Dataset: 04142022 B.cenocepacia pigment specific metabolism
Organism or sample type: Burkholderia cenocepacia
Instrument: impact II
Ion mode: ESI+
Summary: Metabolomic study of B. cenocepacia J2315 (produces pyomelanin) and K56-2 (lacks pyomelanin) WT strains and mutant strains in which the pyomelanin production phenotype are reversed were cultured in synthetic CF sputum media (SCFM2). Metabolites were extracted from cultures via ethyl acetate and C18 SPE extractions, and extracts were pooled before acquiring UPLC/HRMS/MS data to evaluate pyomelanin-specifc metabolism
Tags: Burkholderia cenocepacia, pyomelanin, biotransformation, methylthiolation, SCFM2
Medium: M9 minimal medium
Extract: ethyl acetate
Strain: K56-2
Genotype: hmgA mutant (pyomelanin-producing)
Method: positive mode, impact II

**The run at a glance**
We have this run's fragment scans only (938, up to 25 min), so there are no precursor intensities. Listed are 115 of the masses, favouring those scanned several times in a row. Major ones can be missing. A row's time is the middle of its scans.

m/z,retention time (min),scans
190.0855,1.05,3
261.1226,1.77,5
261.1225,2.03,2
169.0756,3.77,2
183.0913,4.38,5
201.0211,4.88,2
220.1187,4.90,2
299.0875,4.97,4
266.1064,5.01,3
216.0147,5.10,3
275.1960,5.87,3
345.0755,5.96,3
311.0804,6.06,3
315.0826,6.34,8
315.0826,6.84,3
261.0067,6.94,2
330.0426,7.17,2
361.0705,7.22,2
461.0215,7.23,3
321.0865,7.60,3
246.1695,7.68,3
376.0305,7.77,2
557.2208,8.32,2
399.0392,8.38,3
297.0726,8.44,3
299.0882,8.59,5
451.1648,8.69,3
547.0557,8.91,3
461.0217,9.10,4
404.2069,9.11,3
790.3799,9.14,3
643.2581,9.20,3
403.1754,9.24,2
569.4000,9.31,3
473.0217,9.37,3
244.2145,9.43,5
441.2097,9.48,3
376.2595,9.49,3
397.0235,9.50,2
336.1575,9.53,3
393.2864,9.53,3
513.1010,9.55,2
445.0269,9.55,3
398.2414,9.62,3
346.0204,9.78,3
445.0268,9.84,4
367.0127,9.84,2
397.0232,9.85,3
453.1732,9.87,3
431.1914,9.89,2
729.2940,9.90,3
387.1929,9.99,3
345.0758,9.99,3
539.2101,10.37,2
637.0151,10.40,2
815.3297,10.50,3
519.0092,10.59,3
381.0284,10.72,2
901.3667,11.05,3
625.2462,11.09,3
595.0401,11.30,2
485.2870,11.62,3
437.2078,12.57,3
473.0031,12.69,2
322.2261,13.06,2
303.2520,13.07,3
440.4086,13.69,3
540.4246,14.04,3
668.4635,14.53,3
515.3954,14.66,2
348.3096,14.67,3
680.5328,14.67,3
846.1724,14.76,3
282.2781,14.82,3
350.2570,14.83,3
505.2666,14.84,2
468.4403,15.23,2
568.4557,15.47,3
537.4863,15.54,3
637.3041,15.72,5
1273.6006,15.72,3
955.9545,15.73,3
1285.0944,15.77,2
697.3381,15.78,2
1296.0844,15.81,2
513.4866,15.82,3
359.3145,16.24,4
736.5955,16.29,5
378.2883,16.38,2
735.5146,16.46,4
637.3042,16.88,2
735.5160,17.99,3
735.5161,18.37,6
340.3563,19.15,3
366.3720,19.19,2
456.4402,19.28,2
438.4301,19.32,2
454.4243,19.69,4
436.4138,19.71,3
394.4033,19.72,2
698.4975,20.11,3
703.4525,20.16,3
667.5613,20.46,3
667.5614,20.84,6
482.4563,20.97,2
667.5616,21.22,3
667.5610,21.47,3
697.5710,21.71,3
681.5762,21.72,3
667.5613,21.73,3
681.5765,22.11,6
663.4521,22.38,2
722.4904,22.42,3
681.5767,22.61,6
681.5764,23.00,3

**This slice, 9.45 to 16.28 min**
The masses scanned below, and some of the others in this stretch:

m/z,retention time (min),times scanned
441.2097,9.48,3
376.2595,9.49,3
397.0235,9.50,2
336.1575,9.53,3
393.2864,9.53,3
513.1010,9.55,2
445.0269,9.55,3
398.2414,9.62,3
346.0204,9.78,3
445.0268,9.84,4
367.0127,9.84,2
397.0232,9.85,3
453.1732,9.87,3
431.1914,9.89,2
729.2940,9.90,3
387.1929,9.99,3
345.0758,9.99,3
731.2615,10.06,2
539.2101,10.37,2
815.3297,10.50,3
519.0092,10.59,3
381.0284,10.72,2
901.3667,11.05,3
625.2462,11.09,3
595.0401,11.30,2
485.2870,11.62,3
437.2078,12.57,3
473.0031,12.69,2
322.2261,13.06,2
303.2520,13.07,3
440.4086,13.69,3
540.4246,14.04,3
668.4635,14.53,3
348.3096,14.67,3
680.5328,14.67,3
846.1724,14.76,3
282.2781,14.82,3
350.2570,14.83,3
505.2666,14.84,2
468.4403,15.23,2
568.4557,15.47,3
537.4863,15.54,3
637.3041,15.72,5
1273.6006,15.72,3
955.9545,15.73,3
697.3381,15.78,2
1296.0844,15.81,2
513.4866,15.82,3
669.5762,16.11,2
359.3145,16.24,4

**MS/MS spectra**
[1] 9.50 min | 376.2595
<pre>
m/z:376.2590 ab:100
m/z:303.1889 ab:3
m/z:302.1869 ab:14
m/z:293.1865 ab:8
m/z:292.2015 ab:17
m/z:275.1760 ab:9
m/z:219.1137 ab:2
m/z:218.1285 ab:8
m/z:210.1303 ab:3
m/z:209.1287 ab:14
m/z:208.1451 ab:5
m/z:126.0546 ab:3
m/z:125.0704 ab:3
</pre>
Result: [M+H]+ of C21H33N3O3, probably CC(C)(C)C(=O)Nc1cc(NC(=O)C(C)(C)C)cc(NC(=O)C(C)(C)C)c1. Estimated probability 0.71. Likely class: Benzene and substituted derivatives.
Chance of each structure for C21H33N3O3 [M+H]+: CC(C)(C)C(=O)Nc1cc(NC(=O)C(C)(C)C)cc(NC(=O)C(C)(C)C)c1: 0.71 | none of these: 0.29
Annotated peaks: m/z 125.0704 C6H9N2O+ | m/z 126.0546 C6H8NO2+ | m/z 208.1451 C13H20O2+• | m/z 209.1287 C11H17N2O2+ | m/z 218.1285 C12H16N3O+ | m/z 292.2015 C16H26N3O2+ (C5H8O lost) | m/z 293.1865 C19H23N3+• | m/z 302.1869 C19H26O3+• | m/z 376.2590 precursor

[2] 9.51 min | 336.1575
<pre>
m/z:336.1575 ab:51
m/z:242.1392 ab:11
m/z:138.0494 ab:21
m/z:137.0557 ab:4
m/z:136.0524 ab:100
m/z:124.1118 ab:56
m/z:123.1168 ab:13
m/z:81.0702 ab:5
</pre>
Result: Best ion formula, uncertain: C15H27ClNO5+. Estimated probability 0.50.
Chance of each structure for C15H26ClNO5 [M+H]+: CC1(C)CC(OC(=O)CCC(=O)O)CC(C)(C)N1OCCCl (in silico): 0.15 | none of these: 0.85
Annotated peaks: m/z 81.0702 C6H9+ | m/z 123.1168 C9H15+ | m/z 124.1118 C8H14N+ | m/z 136.0524 C5H11ClNO+ | m/z 336.1575 precursor

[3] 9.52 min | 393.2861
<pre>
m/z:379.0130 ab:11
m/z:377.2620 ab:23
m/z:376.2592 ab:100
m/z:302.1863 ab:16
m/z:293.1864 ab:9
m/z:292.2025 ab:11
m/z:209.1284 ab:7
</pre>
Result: Comes out with scan 1, and together they fit one molecule, C21H33N3O3, as [M+H]+ there and [M+NH4]+ here. Tentatively CC(C)(C)C(=O)Nc1cc(NC(=O)C(C)(C)C)cc(NC(=O)C(C)(C)C)c1 (C21H33N3O3, [M+NH4]+). Estimated probability 0.66. Likely class: Benzene and substituted derivatives.
Chance of each structure for C21H33N3O3 [M+NH4]+: CC(C)(C)C(=O)Nc1cc(NC(=O)C(C)(C)C)cc(NC(=O)C(C)(C)C)c1: 0.66 | N-[3,5-bis(2-methylbutanoylamino)phenyl]-2-methylbutanamide, CCC(C)C(=O)Nc1cc(NC(=O)C(C)CC)cc(NC(=O)C(C)CC)c1: 0.05 | none of these: 0.29
Annotated peaks: m/z 209.1284 C11H17N2O2+ | m/z 292.2025 C18H28O3+• | m/z 293.1864 C16H25N2O3+ | m/z 302.1863 C19H26O3+• | m/z 376.2592 C21H34N3O3+ (NH3 lost)

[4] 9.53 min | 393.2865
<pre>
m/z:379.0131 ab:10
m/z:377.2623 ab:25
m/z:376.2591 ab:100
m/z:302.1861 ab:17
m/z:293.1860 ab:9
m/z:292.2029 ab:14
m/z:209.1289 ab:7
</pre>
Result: Comes out with scan 1, and the two masses fit one molecule, C21H33N3O3, as [M+H]+ there and [M+NH4]+ here. Tentatively CC(C)(C)C(=O)Nc1cc(NC(=O)C(C)(C)C)cc(NC(=O)C(C)(C)C)c1 (C21H33N3O3, [M+NH4]+). Estimated probability 0.67.
Chance of each structure for C21H33N3O3 [M+NH4]+: CC(C)(C)C(=O)Nc1cc(NC(=O)C(C)(C)C)cc(NC(=O)C(C)(C)C)c1: 0.67 | N-[3,5-bis(2-methylbutanoylamino)phenyl]-2-methylbutanamide, CCC(C)C(=O)Nc1cc(NC(=O)C(C)CC)cc(NC(=O)C(C)CC)c1: 0.05 | none of these: 0.28
Annotated peaks: m/z 292.2029 C18H28O3+• | m/z 293.1860 C16H25N2O3+ | m/z 302.1861 C19H26O3+• | m/z 376.2591 C21H34N3O3+ (NH3 lost)

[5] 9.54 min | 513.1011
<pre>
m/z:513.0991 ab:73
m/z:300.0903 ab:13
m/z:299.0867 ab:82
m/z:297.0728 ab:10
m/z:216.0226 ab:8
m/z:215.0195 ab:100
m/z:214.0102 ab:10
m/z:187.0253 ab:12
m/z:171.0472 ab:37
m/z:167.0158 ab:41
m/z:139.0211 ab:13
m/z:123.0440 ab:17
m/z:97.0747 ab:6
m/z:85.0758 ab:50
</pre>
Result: Low-mass fragments fit 123.0440 C7H7O2+, 85.0758 C4H9N2+.

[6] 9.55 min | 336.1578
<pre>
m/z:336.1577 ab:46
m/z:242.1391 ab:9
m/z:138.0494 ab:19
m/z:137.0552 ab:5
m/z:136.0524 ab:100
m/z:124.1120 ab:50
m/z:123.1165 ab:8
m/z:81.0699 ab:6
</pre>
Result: Best ion formula, uncertain: C15H27ClNO5+. Estimated probability 0.50.
Chance of each structure for C15H26ClNO5 [M+H]+: CC1(C)CC(OC(=O)CCC(=O)O)CC(C)(C)N1OCCCl (in silico): 0.15 | none of these: 0.85
Annotated peaks: m/z 81.0699 C6H9+ | m/z 123.1165 C9H15+ | m/z 124.1120 C8H14N+ | m/z 136.0524 C5H11ClNO+ | m/z 336.1577 precursor

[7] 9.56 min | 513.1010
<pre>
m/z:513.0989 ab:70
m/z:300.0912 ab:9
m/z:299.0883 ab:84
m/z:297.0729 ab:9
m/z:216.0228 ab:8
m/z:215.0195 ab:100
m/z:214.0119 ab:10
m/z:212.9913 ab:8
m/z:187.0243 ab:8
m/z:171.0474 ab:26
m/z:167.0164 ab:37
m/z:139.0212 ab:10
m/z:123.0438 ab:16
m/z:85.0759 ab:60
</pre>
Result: Low-mass fragments fit 123.0438 C7H7O2+, 85.0759 C4H9N2+.

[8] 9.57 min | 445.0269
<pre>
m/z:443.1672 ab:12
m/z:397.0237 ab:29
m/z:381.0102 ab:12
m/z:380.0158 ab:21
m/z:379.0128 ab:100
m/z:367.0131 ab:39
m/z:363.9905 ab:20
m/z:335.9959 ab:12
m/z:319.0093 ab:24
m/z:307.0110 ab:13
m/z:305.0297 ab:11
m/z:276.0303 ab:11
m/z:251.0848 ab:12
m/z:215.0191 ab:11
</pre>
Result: Mass differences fit CH4S to 397.0237, CH2O2 + H2O to 381.0102.

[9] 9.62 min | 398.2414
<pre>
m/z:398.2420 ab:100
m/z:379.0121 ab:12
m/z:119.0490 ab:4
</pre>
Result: Best ion formula, uncertain: C21H33N3NaO3+. This ion alone may not settle the call.

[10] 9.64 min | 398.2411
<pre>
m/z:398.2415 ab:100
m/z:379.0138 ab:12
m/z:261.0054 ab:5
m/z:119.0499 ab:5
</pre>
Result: Best ion formula, uncertain: C21H33N3NaO3+. This ion alone may not settle the call.

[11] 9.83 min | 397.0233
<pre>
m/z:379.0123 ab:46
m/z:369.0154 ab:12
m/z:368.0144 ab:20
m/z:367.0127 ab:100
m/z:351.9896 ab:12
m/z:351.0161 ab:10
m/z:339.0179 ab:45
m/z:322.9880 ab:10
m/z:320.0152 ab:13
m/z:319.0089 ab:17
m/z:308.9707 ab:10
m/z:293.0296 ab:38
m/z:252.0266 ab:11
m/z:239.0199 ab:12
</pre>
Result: Reads as metal adduct ion. Estimated probability 0.79.

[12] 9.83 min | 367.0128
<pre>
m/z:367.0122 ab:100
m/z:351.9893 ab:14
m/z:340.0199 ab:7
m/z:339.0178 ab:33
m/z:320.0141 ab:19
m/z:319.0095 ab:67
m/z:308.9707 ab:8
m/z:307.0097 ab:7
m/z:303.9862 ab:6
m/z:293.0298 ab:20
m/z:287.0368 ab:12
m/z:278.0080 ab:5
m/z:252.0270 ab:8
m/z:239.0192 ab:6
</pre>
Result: Best ion formula, uncertain: C16H15O4S3+. Estimated probability 0.54.
Annotated peaks: m/z 239.0192 C11H11O2S2+ | m/z 252.0270 C12H12O2S2+• | m/z 287.0368 C15H11O4S+ (CH4S2 lost) | m/z 293.0298 C14H13O3S2+ (C2H2OS lost) | m/z 307.0097 C14H11O4S2+ (C2H4S lost) | m/z 308.9707 C13H9O3S3+ (C3H6O lost) | m/z 319.0095 C15H11O4S2+ (CH4S lost) | m/z 339.0178 C15H15O3S3+ (CO lost) | m/z 351.9893 C15H12O4S3+• | m/z 367.0122 precursor

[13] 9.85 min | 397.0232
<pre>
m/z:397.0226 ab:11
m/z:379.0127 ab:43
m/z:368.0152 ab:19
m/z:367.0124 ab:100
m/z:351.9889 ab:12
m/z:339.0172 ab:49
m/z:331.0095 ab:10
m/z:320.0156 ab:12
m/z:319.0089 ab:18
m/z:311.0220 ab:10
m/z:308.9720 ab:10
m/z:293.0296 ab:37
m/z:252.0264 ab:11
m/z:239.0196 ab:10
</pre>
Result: Reads as metal adduct ion. Estimated probability 0.79.

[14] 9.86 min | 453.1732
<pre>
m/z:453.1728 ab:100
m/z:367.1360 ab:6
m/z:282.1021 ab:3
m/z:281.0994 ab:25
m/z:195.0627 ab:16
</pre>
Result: Tentatively CC1CC(=O)OC(C)CC(=O)OC(C)CC(=O)OC(C)CC(=O)OC(C)CC(=O)O1 (C20H30O10, [M+Na]+). Estimated probability 0.51.
Chance of each structure for C20H30O10 [M+Na]+: CC1CC(=O)OC(C)CC(=O)OC(C)CC(=O)OC(C)CC(=O)OC(C)CC(=O)O1: 0.51 | CCC1OC(=O)C(CC)OC(=O)C(CC)OC(=O)C(CC)OC(=O)C(CC)OC1=O: 0.04 | none of these: 0.45
Annotated peaks: m/z 195.0627 C8H12NaO4+ | m/z 281.0994 C12H18NaO6+ | m/z 453.1728 precursor

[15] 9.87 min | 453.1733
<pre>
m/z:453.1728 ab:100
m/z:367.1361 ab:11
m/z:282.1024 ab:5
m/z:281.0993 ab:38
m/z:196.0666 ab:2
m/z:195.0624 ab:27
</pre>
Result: Tentatively CC1CC(=O)OC(C)CC(=O)OC(C)CC(=O)OC(C)CC(=O)OC(C)CC(=O)O1 (C20H30O10, [M+Na]+). Estimated probability 0.51. Likely class: Carboxylic acids and derivatives.
Chance of each structure for C20H30O10 [M+Na]+: CC1CC(=O)OC(C)CC(=O)OC(C)CC(=O)OC(C)CC(=O)OC(C)CC(=O)O1: 0.51 | CCC1OC(=O)C(CC)OC(=O)C(CC)OC(=O)C(CC)OC(=O)C(CC)OC1=O: 0.04 | none of these: 0.45
Annotated peaks: m/z 195.0624 C8H12NaO4+ | m/z 281.0993 C12H18NaO6+ | m/z 453.1728 precursor

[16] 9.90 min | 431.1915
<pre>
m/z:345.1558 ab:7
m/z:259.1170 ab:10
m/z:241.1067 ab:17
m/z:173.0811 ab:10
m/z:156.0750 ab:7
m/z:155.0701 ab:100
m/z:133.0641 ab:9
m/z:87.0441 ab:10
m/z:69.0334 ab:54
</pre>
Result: Appears at about the same time as scan 14, and together they fit one molecule, C20H30O10, as [M+Na]+ there and [M+H]+ here. Tentatively CC1CC(=O)OC(C)CC(=O)OC(C)CC(=O)OC(C)CC(=O)OC(C)CC(=O)O1 (C20H30O10, [M+H]+). Estimated probability 0.56. Likely class: Carboxylic acids and derivatives.
Chance of each structure for C20H30O10 [M+H]+: CC1CC(=O)OC(C)CC(=O)OC(C)CC(=O)OC(C)CC(=O)OC(C)CC(=O)O1: 0.56 | none of these: 0.44
Annotated peaks: m/z 69.0334 C4H5O+ | m/z 87.0441 C4H7O2+ | m/z 133.0641 C9H9O+ | m/z 155.0701 C8H11O3+ | m/z 173.0811 C8H13O4+ | m/z 241.1067 C12H17O5+ | m/z 259.1170 C12H19O6+

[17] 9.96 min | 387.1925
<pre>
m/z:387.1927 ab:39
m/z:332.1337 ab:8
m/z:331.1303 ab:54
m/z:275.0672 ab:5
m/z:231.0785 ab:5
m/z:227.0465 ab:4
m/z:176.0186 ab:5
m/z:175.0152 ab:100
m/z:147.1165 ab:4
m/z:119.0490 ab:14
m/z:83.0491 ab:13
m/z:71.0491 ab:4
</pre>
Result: Best ion formula, uncertain: C19H32O6P+. Estimated probability 0.66.
Chance of each structure for C19H31O6P [M+H]+: CC(C)(C)c1ccc(OP2(=O)OCC(CO)(CO)CO2)c(C(C)(C)C)c1 (in silico): 0.18 | none of these: 0.82
Annotated peaks: m/z 71.0491 C4H7O+ | m/z 83.0491 C5H7O+ | m/z 119.0490 C8H7O+ | m/z 147.1165 C11H15+ | m/z 175.0152 C6H8O4P+ | m/z 227.0465 C10H12O4P+ | m/z 275.0672 C11H16O6P+ | m/z 331.1303 C15H24O6P+ (C4H8 lost) | m/z 387.1927 precursor

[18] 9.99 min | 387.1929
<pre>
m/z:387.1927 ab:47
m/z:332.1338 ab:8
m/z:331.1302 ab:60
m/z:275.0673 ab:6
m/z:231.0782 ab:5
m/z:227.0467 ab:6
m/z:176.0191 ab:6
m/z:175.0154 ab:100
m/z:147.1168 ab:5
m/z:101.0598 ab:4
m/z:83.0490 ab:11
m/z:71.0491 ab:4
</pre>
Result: Best ion formula, uncertain: C19H32O6P+. Estimated probability 0.66.
Chance of each structure for C19H31O6P [M+H]+: CC(C)(C)c1ccc(OP2(=O)OCC(CO)(CO)CO2)c(C(C)(C)C)c1 (in silico): 0.18 | none of these: 0.82
Annotated peaks: m/z 71.0491 C4H7O+ | m/z 83.0490 C5H7O+ | m/z 101.0598 C5H9O2+ | m/z 147.1168 C11H15+ | m/z 175.0154 C6H8O4P+ | m/z 227.0467 C10H12O4P+ | m/z 231.0782 C10H16O4P+ | m/z 275.0673 C11H16O6P+ | m/z 331.1302 C15H24O6P+ (C4H8 lost) | m/z 387.1927 precursor

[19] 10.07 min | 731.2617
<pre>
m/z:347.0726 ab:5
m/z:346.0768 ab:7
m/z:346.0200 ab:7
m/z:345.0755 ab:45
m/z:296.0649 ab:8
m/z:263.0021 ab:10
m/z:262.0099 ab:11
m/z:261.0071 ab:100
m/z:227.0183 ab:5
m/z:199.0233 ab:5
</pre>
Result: Tentative formulas, best first: C39H43N2O10S+, score 0.17.

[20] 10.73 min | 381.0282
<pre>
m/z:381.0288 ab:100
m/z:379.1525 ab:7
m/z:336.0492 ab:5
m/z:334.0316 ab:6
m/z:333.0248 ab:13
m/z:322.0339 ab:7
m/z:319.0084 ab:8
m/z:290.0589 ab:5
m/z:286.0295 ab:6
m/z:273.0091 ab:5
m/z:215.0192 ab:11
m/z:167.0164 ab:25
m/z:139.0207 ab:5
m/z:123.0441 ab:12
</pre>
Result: Mass differences fit CH4S to 333.0248. Low-mass fragments fit 123.0441 C7H7O2+.

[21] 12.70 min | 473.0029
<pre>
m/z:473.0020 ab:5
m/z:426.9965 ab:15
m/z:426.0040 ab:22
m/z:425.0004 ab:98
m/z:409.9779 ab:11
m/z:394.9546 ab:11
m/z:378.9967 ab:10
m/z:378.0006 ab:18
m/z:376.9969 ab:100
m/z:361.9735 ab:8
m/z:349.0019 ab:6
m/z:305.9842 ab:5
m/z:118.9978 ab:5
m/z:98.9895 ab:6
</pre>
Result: Tentative formulas, best first: C17H14ClN2O10S+, score 0.10. Mass differences fit CH2O2 to 426.9965, CH4S to 425.0004, C6H6 to 394.9546.

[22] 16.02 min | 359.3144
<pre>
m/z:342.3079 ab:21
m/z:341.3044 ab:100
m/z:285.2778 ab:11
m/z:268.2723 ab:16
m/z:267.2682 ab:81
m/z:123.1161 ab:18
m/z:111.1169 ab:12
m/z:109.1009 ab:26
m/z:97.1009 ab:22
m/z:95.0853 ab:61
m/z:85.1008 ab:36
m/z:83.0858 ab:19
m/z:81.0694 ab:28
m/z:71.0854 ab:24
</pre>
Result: Tentative: MG 18:0 (C21H42O4, [M+H]+). The spectrum gives chain length, not branching or attachment site.
Annotated peaks: m/z 71.0854 C5H11+ | m/z 81.0694 C6H9+ | m/z 83.0858 C6H11+ | m/z 85.1008 C6H13+ | m/z 95.0853 C7H11+ | m/z 97.1009 C7H13+ | m/z 109.1009 C8H13+ | m/z 111.1169 C8H15+ | m/z 123.1161 C9H15+ | m/z 267.2682 C18H35O+ (C3H8O3 lost) | m/z 285.2778 C18H37O2+ (C3H6O2 lost) | m/z 341.3044 C21H41O3+ (H2O lost)

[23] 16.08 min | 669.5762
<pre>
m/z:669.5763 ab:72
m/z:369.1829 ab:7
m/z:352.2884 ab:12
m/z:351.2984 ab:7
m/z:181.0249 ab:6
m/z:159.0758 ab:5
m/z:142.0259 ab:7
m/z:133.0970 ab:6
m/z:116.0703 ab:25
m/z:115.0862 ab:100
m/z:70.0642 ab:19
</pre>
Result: C39H77N2O6+; most likely C39H76N2O6 as [M+H]+. No structure assigned. Estimated probability 0.95.
Chance of each structure for C39H76N2O6 [M+H]+: CCCCCCCCCCCCCCCC(O)CC(=O)OC(CCCCCCCCCCCCC)CC(=O)NC(CCCN)C(=O)O (in silico): 0.15 | CC(C)CCCCCCCCCCCC(O)CC(=O)OC(CCCCCCCCCCCC(C)C)CC(=O)NC(CCCN)C(=O)O (in silico): 0.03 | none of these: 0.82
Annotated peaks: m/z 70.0642 C4H8N+ | m/z 115.0862 C5H11N2O+ | m/z 116.0703 C5H10NO2+ | m/z 133.0970 C5H13N2O2+ | m/z 159.0758 C6H11N2O3+ | m/z 351.2984 C21H39N2O2+ | m/z 669.5763 precursor

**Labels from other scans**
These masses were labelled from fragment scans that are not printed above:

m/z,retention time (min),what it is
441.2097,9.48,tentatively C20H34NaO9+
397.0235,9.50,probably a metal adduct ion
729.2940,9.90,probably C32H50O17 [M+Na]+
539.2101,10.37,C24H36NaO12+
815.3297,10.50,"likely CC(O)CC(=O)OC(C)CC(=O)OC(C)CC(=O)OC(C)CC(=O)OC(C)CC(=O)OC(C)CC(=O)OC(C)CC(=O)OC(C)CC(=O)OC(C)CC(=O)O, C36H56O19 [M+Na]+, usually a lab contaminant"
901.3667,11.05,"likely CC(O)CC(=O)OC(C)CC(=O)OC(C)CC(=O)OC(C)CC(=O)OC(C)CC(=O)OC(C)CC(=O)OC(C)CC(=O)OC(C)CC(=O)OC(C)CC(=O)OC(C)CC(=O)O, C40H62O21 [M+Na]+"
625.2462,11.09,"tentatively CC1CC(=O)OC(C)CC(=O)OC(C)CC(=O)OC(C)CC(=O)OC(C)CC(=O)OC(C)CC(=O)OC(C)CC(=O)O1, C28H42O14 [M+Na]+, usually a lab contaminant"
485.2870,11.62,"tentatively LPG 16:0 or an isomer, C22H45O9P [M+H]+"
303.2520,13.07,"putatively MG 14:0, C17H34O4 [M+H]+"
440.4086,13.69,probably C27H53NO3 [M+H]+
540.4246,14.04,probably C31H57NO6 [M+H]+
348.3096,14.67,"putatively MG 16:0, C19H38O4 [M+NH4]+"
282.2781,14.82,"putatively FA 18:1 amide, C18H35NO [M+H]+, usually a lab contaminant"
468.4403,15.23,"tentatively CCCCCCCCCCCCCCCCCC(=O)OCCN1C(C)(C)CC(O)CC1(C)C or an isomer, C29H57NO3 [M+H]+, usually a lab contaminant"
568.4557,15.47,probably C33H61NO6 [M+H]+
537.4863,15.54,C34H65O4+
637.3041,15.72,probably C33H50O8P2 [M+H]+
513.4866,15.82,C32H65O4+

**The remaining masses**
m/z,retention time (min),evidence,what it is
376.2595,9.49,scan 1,"likely CC(C)(C)C(=O)Nc1cc(NC(=O)C(C)(C)C)cc(NC(=O)C(C)(C)C)c1, C21H33N3O3 [M+H]+, usually a lab contaminant"
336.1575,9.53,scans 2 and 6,tentatively C15H27ClNO5+
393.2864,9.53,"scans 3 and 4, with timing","probably [M+NH4]+ of the molecule that gives 376.2595 (C21H33N3O3), usually a lab contaminant"
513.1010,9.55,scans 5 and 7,unknown
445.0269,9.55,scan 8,unknown
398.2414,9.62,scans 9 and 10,tentatively C21H33N3NaO3+
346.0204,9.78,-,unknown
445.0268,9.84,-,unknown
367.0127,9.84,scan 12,tentatively C16H15O4S3+
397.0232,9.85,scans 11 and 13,probably a metal adduct ion
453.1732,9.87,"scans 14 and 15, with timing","probably [M+Na]+ of the molecule that gives 431.1914 (C20H30O10), usually a lab contaminant"
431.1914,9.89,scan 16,"tentatively CC1CC(=O)OC(C)CC(=O)OC(C)CC(=O)OC(C)CC(=O)OC(C)CC(=O)O1, C20H30O10 [M+H]+, usually a lab contaminant"
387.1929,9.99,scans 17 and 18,tentatively C19H32O6P+
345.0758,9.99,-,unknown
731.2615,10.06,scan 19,unknown
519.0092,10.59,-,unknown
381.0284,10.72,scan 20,unknown
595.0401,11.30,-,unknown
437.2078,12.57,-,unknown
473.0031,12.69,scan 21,unknown
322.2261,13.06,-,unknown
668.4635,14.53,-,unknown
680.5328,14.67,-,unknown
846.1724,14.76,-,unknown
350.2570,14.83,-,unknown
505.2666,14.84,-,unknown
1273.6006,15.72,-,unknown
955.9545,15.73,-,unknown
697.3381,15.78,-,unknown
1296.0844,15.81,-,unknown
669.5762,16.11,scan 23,probably C39H76N2O6 [M+H]+
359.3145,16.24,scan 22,"tentatively MG 18:0 or an isomer, C21H42O4 [M+H]+"

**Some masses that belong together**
- At 9.49 min, 2 masses probably come from one molecule, likely CC(C)(C)C(=O)Nc1cc(NC(=O)C(C)(C)C)cc(NC(=O)C(C)(C)C)c1 (C21H33N3O3), usually a lab contaminant: 376.2595 [M+H]+ and 393.2864 [M+NH4]+.
- At 9.89 min, 2 masses probably come from one molecule, tentatively CC1CC(=O)OC(C)CC(=O)OC(C)CC(=O)OC(C)CC(=O)OC(C)CC(=O)O1 (C20H30O10), usually a lab contaminant: 431.1914 [M+H]+ and 453.1732 [M+Na]+.